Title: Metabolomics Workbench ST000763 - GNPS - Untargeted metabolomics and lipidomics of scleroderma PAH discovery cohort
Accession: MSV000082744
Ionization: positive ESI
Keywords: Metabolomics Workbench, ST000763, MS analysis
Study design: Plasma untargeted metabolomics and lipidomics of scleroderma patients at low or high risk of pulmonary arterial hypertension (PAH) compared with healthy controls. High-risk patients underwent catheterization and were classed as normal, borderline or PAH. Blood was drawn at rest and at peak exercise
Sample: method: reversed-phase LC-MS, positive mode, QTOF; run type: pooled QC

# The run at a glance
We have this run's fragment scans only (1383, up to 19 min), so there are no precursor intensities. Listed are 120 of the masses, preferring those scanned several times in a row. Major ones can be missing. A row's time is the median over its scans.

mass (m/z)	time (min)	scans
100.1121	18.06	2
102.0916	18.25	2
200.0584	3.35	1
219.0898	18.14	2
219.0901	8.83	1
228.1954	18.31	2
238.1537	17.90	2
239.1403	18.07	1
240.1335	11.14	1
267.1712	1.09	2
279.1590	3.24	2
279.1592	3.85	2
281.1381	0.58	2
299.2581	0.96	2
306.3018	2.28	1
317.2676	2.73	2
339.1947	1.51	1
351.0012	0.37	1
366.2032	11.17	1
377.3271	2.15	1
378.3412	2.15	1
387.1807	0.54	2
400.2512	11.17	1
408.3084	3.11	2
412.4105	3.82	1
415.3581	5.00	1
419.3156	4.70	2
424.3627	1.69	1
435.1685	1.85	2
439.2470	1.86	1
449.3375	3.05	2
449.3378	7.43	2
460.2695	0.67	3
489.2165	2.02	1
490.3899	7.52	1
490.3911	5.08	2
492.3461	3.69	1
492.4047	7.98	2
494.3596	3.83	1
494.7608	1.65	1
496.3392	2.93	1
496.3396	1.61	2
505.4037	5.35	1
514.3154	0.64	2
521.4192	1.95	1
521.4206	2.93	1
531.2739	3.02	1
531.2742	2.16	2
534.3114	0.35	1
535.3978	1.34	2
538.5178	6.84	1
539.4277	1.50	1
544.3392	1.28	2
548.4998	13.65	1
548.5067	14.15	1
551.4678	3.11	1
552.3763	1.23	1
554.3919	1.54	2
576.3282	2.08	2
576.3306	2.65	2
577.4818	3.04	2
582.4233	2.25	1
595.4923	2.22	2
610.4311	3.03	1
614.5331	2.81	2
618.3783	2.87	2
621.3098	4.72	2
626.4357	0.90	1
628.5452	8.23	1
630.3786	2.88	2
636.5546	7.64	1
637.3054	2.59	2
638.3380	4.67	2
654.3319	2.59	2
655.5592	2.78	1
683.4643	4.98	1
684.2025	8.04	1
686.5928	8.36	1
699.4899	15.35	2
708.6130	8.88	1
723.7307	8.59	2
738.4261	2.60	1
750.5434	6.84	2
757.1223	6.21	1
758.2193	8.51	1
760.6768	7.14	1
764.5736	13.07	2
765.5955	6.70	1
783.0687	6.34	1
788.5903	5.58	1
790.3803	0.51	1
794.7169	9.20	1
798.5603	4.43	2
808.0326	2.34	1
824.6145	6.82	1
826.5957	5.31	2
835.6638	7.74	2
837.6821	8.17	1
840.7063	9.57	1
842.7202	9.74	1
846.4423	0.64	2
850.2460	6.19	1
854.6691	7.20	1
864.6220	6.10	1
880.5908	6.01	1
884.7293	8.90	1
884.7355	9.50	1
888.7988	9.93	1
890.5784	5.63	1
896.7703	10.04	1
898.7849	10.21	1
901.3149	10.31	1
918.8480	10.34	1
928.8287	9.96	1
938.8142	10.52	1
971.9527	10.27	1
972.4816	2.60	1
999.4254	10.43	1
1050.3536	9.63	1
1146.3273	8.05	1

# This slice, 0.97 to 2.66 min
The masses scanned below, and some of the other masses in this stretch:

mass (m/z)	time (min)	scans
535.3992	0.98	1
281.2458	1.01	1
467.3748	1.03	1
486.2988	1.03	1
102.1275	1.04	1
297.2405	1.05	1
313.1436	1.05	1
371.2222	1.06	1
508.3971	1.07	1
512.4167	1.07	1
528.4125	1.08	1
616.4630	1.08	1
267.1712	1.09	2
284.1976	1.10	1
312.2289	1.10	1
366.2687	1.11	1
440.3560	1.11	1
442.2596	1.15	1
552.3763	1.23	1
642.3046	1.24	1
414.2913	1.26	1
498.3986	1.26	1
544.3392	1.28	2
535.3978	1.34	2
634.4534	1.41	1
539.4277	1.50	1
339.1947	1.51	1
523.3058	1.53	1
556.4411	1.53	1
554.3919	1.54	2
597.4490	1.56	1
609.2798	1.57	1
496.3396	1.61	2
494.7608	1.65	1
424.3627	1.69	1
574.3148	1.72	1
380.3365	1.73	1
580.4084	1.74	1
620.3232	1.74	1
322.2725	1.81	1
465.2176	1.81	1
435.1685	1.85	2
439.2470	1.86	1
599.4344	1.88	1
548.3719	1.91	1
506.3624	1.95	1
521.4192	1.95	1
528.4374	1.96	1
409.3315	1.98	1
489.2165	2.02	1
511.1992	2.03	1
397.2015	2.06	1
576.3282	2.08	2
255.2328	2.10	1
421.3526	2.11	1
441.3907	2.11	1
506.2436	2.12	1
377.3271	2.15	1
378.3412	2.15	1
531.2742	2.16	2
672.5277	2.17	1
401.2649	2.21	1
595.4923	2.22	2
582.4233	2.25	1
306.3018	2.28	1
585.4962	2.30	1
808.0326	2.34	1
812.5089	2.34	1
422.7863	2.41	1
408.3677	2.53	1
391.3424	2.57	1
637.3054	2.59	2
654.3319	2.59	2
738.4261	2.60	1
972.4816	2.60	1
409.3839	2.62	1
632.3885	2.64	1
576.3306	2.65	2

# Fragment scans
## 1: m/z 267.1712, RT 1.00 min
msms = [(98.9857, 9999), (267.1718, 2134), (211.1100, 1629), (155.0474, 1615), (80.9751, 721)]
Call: Ion formula C12H28O4P+; adduct and structure open. Possibly formed in the source.

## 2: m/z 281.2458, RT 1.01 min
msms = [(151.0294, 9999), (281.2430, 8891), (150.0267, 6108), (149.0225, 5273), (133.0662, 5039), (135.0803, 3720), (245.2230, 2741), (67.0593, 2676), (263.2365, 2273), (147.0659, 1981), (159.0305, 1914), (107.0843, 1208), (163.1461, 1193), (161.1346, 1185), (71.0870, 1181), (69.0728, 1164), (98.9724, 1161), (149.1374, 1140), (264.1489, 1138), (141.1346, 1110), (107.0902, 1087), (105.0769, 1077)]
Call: Precursor loses H2O to 263.2365.

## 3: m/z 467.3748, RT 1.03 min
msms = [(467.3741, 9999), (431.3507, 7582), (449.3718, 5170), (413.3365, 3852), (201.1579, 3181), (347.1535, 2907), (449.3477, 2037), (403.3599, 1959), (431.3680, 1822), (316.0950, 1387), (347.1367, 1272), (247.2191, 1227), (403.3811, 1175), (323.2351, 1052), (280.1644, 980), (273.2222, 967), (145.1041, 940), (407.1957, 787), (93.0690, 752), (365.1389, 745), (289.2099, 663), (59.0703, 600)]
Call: Ion formula probably C28H51O5+. A better scan would help confirm this.

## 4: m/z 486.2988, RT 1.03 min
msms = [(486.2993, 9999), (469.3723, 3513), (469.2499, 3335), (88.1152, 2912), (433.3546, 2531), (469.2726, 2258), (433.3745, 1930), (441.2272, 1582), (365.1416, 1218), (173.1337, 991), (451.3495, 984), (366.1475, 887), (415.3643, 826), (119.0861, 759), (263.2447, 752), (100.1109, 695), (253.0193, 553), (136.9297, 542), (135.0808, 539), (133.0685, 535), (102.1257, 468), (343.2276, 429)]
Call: Precursor loses NH3 to 469.2726. Small ions: 173.1337 C13H17+, 119.0861 C9H11+.

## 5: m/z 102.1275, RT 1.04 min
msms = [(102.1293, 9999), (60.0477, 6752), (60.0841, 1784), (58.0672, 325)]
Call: Ion formula probably C6H16N+.

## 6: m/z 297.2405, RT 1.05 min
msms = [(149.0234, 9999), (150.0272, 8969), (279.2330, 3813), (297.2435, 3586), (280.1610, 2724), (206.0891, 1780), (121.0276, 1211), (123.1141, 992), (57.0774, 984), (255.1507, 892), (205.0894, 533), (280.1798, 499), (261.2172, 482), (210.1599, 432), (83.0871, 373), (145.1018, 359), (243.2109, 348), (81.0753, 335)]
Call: Ion formula probably C18H33O3+. A better scan would help confirm this.

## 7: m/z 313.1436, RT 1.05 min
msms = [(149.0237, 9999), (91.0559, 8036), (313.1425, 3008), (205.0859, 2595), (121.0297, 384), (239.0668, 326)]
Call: Likely Benzyl butyl phthalate, CCCCOC(=O)c1ccccc1C(=O)OCc1ccccc1 or a close isomer (C19H20O4, [M+H]+). Class: Benzene and substituted derivatives.
Possible structures for C19H20O4 [M+H]+ (probability): Benzyl butyl phthalate, CCCCOC(=O)c1ccccc1C(=O)OCc1ccccc1, p=0.45 | other, p=0.55
Assigned peaks: 149.0237 C8H5O3+ | 205.0859 C12H13O3+ | 313.1425 C19H21O4+ precursor

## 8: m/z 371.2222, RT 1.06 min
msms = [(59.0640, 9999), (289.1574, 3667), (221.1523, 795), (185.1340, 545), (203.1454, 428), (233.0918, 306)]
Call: Ion formula probably C23H31O4+. Possibly formed in the source.

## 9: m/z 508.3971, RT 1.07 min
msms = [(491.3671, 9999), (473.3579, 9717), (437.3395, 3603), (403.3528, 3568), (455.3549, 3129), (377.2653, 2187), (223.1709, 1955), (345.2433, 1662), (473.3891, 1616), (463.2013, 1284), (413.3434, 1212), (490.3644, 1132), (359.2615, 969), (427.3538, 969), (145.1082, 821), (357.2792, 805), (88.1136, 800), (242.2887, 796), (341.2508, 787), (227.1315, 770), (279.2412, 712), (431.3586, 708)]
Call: Ion formula C30H54NO5+; adduct and structure open. A better scan would help confirm this.

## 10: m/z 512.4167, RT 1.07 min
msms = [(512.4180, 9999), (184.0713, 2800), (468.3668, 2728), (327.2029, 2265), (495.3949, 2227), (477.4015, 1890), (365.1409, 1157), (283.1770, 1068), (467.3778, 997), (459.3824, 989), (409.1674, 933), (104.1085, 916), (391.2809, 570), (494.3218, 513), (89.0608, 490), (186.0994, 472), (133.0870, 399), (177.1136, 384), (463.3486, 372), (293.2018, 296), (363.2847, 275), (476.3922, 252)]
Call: Small ions: 133.0870 C6H13O3+, 89.0608 C4H9O2+.

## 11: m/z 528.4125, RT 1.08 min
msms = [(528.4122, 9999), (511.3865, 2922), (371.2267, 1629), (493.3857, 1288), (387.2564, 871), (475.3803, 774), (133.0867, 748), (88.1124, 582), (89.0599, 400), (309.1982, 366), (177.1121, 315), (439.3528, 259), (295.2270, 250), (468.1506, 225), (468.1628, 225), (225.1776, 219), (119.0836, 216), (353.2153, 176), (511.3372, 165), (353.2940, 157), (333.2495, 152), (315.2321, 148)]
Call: [M+NH4]+ of C26H54O9; a weak lead is CCCCCCCCCCOCCOCCOCCOCCOCCOCCOCCOCCO or something close to it.
Assigned peaks: 89.0599 C4H9O2+ | 133.0867 C6H13O3+ | 177.1121 C8H17O4+ | 371.2267 C16H35O9+ | 511.3865 C26H55O9+ loss of NH3 | 528.4122 C26H58NO9+ precursor

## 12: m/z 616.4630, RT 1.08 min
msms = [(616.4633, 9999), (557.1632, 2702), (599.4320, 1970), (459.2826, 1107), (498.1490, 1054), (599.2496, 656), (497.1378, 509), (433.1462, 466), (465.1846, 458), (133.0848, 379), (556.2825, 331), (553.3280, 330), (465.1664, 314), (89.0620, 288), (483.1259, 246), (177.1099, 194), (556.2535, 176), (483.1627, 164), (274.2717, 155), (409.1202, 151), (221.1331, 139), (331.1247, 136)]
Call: Ion formula C30H66NO11+; adduct and structure open. A better scan would help confirm this.

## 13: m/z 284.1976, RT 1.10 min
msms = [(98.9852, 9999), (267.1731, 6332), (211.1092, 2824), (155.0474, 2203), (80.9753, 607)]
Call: Tributyl phosphate, CCCCOP(=O)(OCCCC)OCCCC; C12H27O4P, [M+NH4]+. No standard was run. Class: Organic phosphoric acids and derivatives.
Possible structures for C12H27O4P [M+NH4]+ (probability): Tributyl phosphate, CCCCOP(=O)(OCCCC)OCCCC, p=0.96 | other, p=0.04
Assigned peaks: 98.9852 H4O4P+ | 155.0474 C4H12O4P+ | 211.1092 C8H20O4P+ (*OP(=O)(OCCCC)OCCCC) | 267.1731 C12H28O4P+ loss of NH3

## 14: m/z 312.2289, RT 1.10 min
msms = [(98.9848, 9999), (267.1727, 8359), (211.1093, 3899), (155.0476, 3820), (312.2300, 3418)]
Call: Ion C14H35NO4P+, likely [M+NH4]+ of C14H31O4P; structure open.
Possible structures for C14H31O4P [M+NH4]+ (probability): dibutyl hexyl phosphate, CCCCCCOP(=O)(OCCCC)OCCCC, p=0.11 | butyl ethyl octyl phosphate, CCCCCCCCOP(=O)(OCC)OCCCC, p=0.04 | other, p=0.85
Assigned peaks: 98.9848 H4O4P+ | 155.0476 C4H12O4P+ | 211.1093 C8H20O4P+ | 267.1727 C12H28O4P+ loss of C2H7N | 312.2300 C14H35NO4P+ precursor

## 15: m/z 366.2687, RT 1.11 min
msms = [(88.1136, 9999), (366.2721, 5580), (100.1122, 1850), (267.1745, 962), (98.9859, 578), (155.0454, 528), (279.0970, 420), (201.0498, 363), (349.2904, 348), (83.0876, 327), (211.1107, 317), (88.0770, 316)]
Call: Small ions: 155.0454 C6H7N2O3+, 100.1122 C6H14N+.

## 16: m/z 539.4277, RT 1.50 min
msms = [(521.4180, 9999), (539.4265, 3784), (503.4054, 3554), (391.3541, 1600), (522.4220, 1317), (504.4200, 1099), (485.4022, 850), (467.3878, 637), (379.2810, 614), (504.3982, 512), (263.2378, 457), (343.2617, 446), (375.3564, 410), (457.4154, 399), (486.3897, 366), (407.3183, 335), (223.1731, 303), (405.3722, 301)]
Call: Ion formula probably C32H59O6+. A better scan would help confirm this.
Possible structures for C32H58O6 [M+H]+ (probability): 13,20-dioxodotriacontanedioic acid, O=C(O)CCCCCCCCCCCC(=O)CCCCCCC(=O)CCCCCCCCCCCC(=O)O, p=0.12 | other, p=0.88
Assigned peaks: 263.2378 C18H31O+ | 467.3878 C32H51O2+ | 485.4022 C32H53O3+ loss of 3 H2O | 504.4200 C32H56O4+• | 521.4180 C32H57O5+ loss of H2O | 539.4265 C32H59O6+ precursor

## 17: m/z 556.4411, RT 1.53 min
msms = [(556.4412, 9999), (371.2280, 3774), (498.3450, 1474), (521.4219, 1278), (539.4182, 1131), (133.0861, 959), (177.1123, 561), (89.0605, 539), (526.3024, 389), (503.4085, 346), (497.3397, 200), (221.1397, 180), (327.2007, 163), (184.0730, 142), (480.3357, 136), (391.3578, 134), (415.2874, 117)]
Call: [M+NH4]+ of C28H58O9; a weak lead is Octaethylene glycol monododecyl ether, CCCCCCCCCCCCOCCOCCOCCOCCOCCOCCOCCOCCO or something close to it. Class: Organooxygen compounds.
Assigned peaks: 89.0605 C4H9O2+ | 133.0861 C6H13O3+ | 177.1123 C8H17O4+ | 221.1397 C10H21O5+ | 327.2007 C14H31O8+ | 371.2280 C16H35O9+ | 539.4182 C28H59O9+ loss of NH3 | 556.4412 C28H62NO9+ precursor

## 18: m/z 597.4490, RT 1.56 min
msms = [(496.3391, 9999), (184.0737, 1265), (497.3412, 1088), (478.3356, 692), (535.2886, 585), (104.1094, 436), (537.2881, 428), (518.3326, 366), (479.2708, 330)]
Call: Ion formula C36H62NaO5+; adduct and structure open. This ion alone may not settle the call. Some main peaks are unassigned, so the spectrum may be mixed.

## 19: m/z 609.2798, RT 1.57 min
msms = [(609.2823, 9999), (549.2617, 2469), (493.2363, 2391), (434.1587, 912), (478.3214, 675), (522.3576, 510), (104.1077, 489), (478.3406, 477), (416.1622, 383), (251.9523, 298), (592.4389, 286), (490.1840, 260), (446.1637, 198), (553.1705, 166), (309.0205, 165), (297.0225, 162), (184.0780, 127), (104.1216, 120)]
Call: Precursor loses C2H4O2 to 549.2617. Small ions: 104.1077 C5H14NO+.

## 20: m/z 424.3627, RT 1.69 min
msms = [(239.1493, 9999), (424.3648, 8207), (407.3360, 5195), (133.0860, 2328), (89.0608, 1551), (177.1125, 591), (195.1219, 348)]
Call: Likely Laureth-5, CCCCCCCCCCCCOCCOCCOCCOCCOCCO or a close isomer (C22H46O6, [M+NH4]+). Class: Organooxygen compounds.
Assigned peaks: 239.1493 C10H23O6+ | 407.3360 C22H47O6+ loss of NH3 | 424.3648 C22H50NO6+ precursor

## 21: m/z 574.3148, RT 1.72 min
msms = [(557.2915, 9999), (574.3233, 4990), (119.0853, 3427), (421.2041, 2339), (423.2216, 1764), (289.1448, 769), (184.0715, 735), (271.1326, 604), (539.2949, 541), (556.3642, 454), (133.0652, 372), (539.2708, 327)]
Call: Formula candidates: C33H43F3NO4+, score 0.15. Precursor loses NH3 to 557.2915. Small ions: 119.0853 C9H11+.

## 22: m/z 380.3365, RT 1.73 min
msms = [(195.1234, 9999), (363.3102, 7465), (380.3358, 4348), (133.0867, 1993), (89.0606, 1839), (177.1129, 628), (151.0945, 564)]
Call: Likely 3,6,9,12-Tetraoxatetracosan-1-ol, CCCCCCCCCCCCOCCOCCOCCOCCO or a close isomer (C20H42O5, [M+NH4]+). Class: Organooxygen compounds.
Assigned peaks: 195.1234 C8H19O5+ | 363.3102 C20H43O5+ loss of NH3 | 380.3358 C20H46NO5+ precursor

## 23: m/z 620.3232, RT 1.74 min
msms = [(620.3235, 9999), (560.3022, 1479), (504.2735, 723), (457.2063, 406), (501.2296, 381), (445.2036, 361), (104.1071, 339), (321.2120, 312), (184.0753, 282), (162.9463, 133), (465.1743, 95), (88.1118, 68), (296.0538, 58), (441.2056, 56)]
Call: Precursor loses C2H4O2 to 560.3022. Small ions: 104.1071 C5H14NO+.

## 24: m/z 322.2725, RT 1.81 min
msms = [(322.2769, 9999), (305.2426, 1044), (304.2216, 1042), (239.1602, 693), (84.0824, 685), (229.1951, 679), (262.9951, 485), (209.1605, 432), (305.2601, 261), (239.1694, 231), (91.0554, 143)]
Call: Ion formula C20H36NO2+; adduct and structure open. A better scan would help confirm this.

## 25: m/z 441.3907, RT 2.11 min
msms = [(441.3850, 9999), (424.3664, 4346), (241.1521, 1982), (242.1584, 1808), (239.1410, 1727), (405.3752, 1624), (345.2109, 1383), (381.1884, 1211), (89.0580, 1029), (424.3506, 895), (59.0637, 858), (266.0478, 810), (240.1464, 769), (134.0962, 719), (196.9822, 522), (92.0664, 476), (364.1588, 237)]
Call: Precursor loses NH3 to 424.3664. Small ions: 134.0962 C9H12N+.

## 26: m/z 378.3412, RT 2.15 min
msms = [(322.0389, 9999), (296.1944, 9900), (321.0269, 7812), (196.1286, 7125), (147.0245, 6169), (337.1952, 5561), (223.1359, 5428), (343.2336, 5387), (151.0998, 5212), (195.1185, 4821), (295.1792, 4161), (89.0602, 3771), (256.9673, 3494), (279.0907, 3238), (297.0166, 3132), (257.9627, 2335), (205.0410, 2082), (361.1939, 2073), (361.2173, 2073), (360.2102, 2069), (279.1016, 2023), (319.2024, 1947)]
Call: Small ions: 89.0602 C4H9O2+.

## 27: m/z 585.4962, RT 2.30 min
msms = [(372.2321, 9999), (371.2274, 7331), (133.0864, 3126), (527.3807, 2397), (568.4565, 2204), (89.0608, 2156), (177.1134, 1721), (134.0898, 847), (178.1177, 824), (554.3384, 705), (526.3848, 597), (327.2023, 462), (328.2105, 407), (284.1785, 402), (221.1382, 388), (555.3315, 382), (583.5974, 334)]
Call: Small ions: 133.0864 C6H13O3+, 89.0608 C4H9O2+.

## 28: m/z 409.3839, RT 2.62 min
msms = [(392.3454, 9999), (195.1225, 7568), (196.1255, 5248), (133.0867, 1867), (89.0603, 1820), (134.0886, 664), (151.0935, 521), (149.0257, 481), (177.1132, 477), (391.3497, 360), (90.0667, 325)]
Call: Small ions: 133.0867 C6H13O3+, 89.0603 C4H9O2+.

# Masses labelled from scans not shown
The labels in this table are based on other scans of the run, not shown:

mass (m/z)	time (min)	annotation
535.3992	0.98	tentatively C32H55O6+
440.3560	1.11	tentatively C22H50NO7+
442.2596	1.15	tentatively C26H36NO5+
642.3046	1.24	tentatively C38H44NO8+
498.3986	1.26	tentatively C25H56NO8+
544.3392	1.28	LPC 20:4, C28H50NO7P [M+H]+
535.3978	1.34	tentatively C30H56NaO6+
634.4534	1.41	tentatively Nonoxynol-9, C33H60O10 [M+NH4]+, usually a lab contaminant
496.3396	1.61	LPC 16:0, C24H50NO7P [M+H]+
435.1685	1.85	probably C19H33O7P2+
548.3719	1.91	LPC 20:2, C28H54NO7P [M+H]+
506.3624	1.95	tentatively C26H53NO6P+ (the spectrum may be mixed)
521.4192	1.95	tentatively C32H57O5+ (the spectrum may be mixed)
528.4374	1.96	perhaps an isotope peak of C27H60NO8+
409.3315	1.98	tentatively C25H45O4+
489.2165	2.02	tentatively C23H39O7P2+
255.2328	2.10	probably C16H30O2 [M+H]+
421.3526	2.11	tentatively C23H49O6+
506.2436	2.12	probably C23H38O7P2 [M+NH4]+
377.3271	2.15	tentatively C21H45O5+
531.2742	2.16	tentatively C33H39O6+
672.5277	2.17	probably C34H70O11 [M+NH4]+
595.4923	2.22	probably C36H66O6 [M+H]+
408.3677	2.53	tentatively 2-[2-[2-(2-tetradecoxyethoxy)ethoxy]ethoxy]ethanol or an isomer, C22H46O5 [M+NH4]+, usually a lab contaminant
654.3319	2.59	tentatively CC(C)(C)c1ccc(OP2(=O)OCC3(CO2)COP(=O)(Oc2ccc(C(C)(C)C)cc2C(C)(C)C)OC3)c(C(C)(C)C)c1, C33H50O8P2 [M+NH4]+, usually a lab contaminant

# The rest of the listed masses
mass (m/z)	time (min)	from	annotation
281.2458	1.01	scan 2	unknown
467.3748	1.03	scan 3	tentatively C28H51O5+
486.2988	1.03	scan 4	unknown
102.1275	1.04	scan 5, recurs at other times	tentatively C6H16N+ (perhaps background, or a peak's tail)
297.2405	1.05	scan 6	tentatively C18H33O3+
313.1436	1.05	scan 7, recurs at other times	likely Benzyl butyl phthalate or an isomer, C19H20O4 [M+H]+, usually a lab contaminant (perhaps background, or a peak's tail)
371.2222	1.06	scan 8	tentatively C23H31O4+
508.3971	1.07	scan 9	probably C30H54NO5+
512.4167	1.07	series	probably a PEG-type polymer or detergent, one of a series 44.026 Da apart in neutral mass
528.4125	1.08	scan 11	tentatively CCCCCCCCCCOCCOCCOCCOCCOCCOCCOCCOCCO or an isomer, C26H54O9 [M+NH4]+, usually a lab contaminant
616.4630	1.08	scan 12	probably C30H66NO11+
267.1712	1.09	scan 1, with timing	probably [M+H]+ of the molecule that gives 284.1976 (Tributyl phosphate), usually a lab contaminant
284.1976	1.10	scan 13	Tributyl phosphate, C12H27O4P [M+NH4]+, usually a lab contaminant
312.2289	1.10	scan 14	probably C14H31O4P [M+NH4]+
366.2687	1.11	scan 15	unknown
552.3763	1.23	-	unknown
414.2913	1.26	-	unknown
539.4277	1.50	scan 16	tentatively C32H59O6+
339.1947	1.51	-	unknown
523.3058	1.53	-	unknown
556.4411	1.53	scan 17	tentatively Octaethylene glycol monododecyl ether or an isomer, C28H58O9 [M+NH4]+, usually a lab contaminant
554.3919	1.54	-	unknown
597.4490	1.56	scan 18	probably C36H62NaO5+ (the spectrum may be mixed)
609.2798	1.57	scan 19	unknown
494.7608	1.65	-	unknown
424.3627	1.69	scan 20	likely Laureth-5 or an isomer, C22H46O6 [M+NH4]+, usually a lab contaminant
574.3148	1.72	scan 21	unknown
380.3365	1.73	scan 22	likely 3,6,9,12-Tetraoxatetracosan-1-ol or an isomer, C20H42O5 [M+NH4]+, usually a lab contaminant
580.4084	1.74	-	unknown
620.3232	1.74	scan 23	unknown
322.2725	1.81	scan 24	probably C20H36NO2+
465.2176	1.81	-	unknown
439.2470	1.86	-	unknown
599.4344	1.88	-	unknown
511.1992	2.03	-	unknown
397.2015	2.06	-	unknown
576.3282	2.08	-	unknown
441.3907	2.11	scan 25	unknown
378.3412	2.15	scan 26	unknown
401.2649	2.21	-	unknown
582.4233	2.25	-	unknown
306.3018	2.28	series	probably a PEG-type polymer or detergent, one of a series 44.026 Da apart in neutral mass
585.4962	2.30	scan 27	unknown
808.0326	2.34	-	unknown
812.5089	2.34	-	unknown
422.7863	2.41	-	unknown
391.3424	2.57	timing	probably [M+H]+ of the molecule that gives 408.3677 (C22H46O5), usually a lab contaminant
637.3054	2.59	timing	probably [M+H]+ of the molecule that gives 654.3319 (C33H50O8P2), usually a lab contaminant
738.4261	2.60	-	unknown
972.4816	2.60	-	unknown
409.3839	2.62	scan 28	unknown
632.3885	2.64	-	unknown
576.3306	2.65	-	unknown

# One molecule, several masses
- At 1.10 min, 2 masses probably come from one molecule, Tributyl phosphate (C12H27O4P), usually a lab contaminant: 284.1976 [M+NH4]+ and 267.1712 [M+H]+.
- At 2.53 min, 2 masses probably come from one molecule, tentatively 2-[2-[2-(2-tetradecoxyethoxy)ethoxy]ethoxy]ethanol or an isomer (C22H46O5), usually a lab contaminant: 408.3677 [M+NH4]+ and 391.3424 [M+H]+.
- At 2.59 min, 2 masses probably come from one molecule, tentatively CC(C)(C)c1ccc(OP2(=O)OCC3(CO2)COP(=O)(Oc2ccc(C(C)(C)C)cc2C(C)(C)C)OC3)c(C(C)(C)C)c1 (C33H50O8P2), usually a lab contaminant: 654.3319 [M+NH4]+ and 637.3054 [M+H]+.